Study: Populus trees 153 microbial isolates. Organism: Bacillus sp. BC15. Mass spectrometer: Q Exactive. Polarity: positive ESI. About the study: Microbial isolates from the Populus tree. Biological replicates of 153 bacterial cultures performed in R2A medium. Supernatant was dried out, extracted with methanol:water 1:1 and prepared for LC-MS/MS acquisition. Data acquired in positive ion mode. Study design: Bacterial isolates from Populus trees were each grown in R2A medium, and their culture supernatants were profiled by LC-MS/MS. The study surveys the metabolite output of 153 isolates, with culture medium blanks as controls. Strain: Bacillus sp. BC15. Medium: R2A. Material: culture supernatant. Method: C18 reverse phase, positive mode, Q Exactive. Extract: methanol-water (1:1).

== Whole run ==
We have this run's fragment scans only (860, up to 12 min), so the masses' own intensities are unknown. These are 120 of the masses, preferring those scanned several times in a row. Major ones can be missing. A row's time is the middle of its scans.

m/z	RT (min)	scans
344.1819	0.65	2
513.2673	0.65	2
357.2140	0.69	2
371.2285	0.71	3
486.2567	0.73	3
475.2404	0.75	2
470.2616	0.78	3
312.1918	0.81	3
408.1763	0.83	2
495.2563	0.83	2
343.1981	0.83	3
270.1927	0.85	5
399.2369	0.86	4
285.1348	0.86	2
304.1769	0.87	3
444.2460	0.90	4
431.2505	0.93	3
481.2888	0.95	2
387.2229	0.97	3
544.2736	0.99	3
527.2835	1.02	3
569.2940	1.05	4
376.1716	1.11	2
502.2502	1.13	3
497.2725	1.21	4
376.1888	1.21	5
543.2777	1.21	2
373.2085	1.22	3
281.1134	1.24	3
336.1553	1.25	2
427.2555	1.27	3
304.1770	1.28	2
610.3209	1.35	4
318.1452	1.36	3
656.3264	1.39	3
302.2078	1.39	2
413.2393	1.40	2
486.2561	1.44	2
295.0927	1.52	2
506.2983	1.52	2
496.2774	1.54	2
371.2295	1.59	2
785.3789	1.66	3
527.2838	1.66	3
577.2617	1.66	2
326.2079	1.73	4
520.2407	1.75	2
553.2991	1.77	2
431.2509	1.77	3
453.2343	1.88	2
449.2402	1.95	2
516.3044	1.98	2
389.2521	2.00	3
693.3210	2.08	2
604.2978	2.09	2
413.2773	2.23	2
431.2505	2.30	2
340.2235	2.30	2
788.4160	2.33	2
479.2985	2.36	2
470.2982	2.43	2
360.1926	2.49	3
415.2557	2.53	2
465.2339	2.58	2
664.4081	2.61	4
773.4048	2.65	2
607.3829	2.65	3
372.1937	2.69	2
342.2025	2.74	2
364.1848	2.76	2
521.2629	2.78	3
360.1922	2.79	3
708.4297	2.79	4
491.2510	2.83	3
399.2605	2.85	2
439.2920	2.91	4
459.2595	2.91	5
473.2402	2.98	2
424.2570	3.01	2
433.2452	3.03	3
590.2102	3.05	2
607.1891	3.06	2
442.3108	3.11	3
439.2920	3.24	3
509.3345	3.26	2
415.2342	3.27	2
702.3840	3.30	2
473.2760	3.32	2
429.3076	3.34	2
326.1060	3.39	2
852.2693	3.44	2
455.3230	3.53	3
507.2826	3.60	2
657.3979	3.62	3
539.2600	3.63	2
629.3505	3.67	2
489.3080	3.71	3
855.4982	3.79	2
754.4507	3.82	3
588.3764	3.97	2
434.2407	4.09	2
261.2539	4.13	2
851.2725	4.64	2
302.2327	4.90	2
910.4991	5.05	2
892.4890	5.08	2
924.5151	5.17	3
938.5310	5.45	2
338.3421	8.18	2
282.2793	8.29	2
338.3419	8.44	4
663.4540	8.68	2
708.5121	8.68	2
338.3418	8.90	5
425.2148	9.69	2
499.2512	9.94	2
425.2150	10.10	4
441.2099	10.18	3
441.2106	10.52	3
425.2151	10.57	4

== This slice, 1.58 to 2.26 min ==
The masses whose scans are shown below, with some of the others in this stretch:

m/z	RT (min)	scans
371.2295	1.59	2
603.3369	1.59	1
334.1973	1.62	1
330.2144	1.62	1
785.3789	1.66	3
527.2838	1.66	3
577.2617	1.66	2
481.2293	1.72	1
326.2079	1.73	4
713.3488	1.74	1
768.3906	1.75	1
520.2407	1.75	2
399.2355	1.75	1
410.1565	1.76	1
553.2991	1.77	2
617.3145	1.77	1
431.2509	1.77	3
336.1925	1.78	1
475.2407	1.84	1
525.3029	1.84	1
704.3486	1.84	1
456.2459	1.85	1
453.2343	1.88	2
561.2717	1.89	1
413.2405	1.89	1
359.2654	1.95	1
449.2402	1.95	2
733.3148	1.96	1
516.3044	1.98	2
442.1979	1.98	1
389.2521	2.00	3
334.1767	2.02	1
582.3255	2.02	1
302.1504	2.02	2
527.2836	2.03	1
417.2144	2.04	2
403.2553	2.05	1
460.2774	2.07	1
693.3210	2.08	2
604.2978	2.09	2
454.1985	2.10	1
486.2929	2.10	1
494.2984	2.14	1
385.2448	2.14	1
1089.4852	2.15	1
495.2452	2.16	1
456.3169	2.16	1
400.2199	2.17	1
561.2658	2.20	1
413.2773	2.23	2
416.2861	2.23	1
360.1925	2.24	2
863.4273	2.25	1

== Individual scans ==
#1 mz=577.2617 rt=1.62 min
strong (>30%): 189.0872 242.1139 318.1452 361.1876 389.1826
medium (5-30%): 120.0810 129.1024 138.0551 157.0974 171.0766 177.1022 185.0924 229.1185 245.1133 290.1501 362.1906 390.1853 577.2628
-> C26H37N6O9+; most likely C26H36N6O9 as [M+H]+. No structure assigned. Estimated probability 0.96.

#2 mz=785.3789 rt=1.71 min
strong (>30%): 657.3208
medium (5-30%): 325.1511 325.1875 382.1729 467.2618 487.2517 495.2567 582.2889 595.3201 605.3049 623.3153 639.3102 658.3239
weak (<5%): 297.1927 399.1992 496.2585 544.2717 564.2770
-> Tentative composition C32H53N10O13+. Estimated probability 0.75.

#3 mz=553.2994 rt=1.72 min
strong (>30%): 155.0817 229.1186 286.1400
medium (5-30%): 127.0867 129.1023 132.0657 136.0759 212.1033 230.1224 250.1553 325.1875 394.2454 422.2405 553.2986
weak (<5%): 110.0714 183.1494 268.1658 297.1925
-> C25H41N6O8+; most likely C25H40N6O8 as [M+H]+. No structure assigned. Estimated probability 0.90.

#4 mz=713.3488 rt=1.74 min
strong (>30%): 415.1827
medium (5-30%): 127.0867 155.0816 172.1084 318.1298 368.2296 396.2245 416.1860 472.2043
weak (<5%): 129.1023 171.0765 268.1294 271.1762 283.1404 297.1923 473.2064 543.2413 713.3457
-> By mass alone: 172.1084 C7H14N3O2+, 155.0816 C7H11N2O2+, 127.0867 C6H11N2O+. Formula: undetermined. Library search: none.

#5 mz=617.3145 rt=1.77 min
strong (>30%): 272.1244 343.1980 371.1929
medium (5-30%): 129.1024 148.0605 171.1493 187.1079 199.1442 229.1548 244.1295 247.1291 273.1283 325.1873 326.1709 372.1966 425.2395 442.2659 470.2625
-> By mass alone: 171.1493 C9H19N2O+, 148.0605 C5H10NO4+. Ranked ion formulas (unconfirmed): C26H45N6O11+, score 0.33. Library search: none.

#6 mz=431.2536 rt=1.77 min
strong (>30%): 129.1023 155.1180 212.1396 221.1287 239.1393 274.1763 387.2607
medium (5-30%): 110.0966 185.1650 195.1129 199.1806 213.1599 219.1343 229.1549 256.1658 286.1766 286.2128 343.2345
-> By mass alone: 155.1180 C8H15N2O+, 110.0966 C7H12N+. Formula: undetermined. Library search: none.

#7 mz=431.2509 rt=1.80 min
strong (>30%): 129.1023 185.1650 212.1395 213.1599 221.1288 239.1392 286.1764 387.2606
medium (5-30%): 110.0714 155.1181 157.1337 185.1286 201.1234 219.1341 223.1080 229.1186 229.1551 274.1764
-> Precursor loses CO2 to 387.2606. C19H35N4O7+; most likely C19H34N4O7 as [M+H]+. No structure assigned. A better scan would help confirm this. Estimated probability 0.77.

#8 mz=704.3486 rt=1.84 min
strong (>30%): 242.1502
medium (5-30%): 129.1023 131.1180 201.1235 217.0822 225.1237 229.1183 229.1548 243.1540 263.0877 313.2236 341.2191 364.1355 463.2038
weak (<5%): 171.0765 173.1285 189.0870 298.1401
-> C36H44F2N9O4+ fits the precursor's mass; [M+H]+ of C36H43F2N9O4. Structure not assigned.

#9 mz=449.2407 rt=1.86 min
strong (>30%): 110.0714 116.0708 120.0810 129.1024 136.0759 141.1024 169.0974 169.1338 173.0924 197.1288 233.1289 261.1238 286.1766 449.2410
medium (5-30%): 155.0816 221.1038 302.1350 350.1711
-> C22H33N4O6+; most likely C22H32N4O6 as [M+H]+. No structure assigned. A better scan would help confirm this. Estimated probability 0.76.

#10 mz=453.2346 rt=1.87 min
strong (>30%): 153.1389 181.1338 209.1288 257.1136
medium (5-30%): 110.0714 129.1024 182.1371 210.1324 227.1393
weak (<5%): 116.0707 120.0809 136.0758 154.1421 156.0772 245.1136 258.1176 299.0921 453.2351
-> C21H33N4O7+; most likely C21H32N4O7 as [M+H]+. No structure assigned. Estimated probability 0.85.

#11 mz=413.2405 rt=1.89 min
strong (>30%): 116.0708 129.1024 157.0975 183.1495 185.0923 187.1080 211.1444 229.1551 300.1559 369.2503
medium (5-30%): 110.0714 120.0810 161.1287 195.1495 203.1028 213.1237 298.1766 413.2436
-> Precursor loses CO2 to 369.2503. Tentative composition C19H33N4O6+. Another ion of the same compound would help confirm this. Estimated probability 0.65.

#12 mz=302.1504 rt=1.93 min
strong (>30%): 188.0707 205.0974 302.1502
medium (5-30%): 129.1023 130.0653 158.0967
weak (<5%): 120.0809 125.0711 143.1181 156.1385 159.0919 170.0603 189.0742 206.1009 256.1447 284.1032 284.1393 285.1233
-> [M+H]+ of C16H19N3O3; a weak lead is prolyltryptophan, O=C(O)C(Cc1c[nH]c2ccccc12)NC(=O)C1CCCN1 or something close to it. Estimated probability 0.67. Likely class: Carboxylic acids and derivatives.

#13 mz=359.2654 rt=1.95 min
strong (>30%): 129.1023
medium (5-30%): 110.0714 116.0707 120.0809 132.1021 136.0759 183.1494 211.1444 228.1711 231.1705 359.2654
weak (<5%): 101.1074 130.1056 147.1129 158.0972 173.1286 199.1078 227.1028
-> C17H35N4O4+; most likely C17H34N4O4 as [M+H]+. No structure assigned. Estimated probability 0.93.

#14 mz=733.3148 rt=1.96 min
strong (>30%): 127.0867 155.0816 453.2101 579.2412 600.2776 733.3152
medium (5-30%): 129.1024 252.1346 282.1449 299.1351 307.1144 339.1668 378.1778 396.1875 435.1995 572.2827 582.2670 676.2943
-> C32H45N8O12+; most likely C32H44N8O12 as [M+H]+. No structure assigned. Estimated probability 0.98.

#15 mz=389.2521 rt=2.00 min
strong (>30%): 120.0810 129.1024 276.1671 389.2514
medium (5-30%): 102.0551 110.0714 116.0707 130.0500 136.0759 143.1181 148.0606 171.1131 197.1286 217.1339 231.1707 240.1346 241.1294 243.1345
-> Tentative composition C16H33N6O5+. Estimated probability 0.76.

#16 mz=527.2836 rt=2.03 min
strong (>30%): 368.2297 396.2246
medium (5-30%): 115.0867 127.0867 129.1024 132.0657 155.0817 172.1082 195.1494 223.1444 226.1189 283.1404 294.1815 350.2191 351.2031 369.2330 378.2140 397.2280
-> C23H39N6O8+; most likely C23H38N6O8 as [M+H]+. No structure assigned. Estimated probability 0.83.

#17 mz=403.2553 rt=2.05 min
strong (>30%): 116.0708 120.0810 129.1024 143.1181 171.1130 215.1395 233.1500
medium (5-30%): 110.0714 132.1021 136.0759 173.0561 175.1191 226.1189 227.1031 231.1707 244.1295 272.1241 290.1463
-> Tentative composition C18H35N4O6+. Estimated probability 0.81.

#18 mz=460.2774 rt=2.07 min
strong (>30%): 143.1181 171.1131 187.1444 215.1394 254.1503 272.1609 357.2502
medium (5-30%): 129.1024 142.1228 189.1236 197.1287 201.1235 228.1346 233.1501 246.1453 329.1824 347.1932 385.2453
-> C20H38N5O7+; most likely C20H37N5O7 as [M+H]+. No structure assigned. Estimated probability 0.99. Likely class: Polypeptides.

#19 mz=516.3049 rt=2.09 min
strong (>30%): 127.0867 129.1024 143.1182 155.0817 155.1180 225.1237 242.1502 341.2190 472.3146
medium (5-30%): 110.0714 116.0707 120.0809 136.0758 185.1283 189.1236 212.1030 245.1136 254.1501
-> Precursor loses CO2 to 472.3146. By mass alone: 155.1180 C8H15N2O+, 155.0817 C7H11N2O2+, 143.1182 C7H15N2O+, 127.0867 C6H11N2O+, 110.0714 C5H8N3+. Possible markers: 110.0714 (histidine immonium). Formula: undetermined. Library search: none.

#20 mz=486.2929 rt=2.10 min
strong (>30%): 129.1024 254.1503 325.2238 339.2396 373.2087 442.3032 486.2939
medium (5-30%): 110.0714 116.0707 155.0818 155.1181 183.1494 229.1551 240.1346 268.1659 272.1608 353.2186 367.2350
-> Precursor loses CO2 to 442.3032. Tentative composition C22H40N5O7+. Estimated probability 0.87.

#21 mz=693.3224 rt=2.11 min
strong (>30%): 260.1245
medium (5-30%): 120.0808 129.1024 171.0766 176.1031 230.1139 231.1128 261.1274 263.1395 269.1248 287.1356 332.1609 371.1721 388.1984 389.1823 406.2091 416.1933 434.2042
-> Tentative composition C30H45N8O11+. Estimated probability 0.65.

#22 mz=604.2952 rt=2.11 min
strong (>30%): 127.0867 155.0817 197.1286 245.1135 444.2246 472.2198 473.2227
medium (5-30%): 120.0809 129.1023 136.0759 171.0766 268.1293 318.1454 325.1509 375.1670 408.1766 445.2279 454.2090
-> C29H42N5O9+; most likely C29H41N5O9 as [M+H]+. No structure assigned. A better scan would help confirm this. Estimated probability 0.85.
Possible structures for C29H41N5O9 [M+H]+ (probability): CC(C)C(N)C(=O)N1CCCC1C(=O)NC(Cc1ccc(O)cc1)C(=O)N1CCCC1C(=O)NC(CCC(=O)O)C(=O)O (in silico): 0.18; something else: 0.82

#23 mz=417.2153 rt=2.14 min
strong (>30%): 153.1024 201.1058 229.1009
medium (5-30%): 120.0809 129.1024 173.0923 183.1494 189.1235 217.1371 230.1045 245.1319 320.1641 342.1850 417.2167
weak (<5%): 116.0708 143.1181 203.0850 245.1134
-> C18H33N4O5S+; most likely C18H32N4O5S as [M+H]+. No structure assigned. Estimated probability 0.85. Likely class: Polypeptides.
Possible structures for C18H32N4O5S [M+H]+ (probability): CSCCC(NC(=O)C1CCCN1)C(=O)NC(CC(C)C)C(=O)NCC(=O)O (in silico): 0.12; something else: 0.88

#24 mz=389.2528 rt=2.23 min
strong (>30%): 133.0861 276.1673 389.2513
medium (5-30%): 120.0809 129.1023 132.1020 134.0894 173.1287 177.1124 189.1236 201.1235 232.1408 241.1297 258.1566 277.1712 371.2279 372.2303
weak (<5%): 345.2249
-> Tentative composition C16H33N6O5+. Estimated probability 0.67.

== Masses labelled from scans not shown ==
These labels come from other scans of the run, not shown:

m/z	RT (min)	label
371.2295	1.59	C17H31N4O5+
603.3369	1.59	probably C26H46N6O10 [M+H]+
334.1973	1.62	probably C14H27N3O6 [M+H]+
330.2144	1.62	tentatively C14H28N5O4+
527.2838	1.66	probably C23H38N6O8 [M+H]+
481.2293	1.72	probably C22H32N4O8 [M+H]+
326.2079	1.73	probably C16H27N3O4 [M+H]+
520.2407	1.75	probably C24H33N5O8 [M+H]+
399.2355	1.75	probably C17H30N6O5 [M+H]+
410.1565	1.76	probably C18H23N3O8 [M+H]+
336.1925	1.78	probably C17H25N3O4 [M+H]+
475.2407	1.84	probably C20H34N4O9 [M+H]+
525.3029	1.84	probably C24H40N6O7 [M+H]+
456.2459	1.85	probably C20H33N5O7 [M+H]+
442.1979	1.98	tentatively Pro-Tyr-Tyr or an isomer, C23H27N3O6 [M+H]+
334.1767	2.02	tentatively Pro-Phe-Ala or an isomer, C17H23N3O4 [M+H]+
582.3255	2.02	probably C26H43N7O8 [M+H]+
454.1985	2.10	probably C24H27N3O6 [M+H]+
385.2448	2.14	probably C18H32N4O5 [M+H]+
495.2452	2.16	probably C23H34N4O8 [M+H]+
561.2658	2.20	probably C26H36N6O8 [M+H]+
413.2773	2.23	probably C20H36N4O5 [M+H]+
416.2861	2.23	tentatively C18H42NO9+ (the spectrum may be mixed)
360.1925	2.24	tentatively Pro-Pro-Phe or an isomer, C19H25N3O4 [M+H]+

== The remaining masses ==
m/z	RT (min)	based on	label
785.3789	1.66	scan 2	tentatively C32H53N10O13+
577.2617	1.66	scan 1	probably C26H36N6O9 [M+H]+
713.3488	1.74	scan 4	unknown
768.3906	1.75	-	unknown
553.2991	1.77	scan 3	probably C25H40N6O8 [M+H]+
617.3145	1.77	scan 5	unknown
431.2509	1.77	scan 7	probably C19H34N4O7 [M+H]+
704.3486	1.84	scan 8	probably C36H43F2N9O4 [M+H]+
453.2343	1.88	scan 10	probably C21H32N4O7 [M+H]+
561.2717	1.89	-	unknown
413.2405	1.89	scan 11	tentatively C19H33N4O6+
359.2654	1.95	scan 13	probably C17H34N4O4 [M+H]+
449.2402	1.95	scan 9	probably C22H32N4O6 [M+H]+
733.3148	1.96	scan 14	probably C32H44N8O12 [M+H]+
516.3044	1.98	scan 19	unknown
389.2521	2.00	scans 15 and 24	tentatively C16H33N6O5+
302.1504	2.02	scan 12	tentatively prolyltryptophan or an isomer, C16H19N3O3 [M+H]+
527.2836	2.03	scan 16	probably C23H38N6O8 [M+H]+
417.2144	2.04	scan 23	probably C18H32N4O5S [M+H]+
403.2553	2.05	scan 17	tentatively C18H35N4O6+
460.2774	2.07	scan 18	probably C20H37N5O7 [M+H]+
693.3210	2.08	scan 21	tentatively C30H45N8O11+
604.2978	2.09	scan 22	probably C29H41N5O9 [M+H]+
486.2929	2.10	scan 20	tentatively C22H40N5O7+
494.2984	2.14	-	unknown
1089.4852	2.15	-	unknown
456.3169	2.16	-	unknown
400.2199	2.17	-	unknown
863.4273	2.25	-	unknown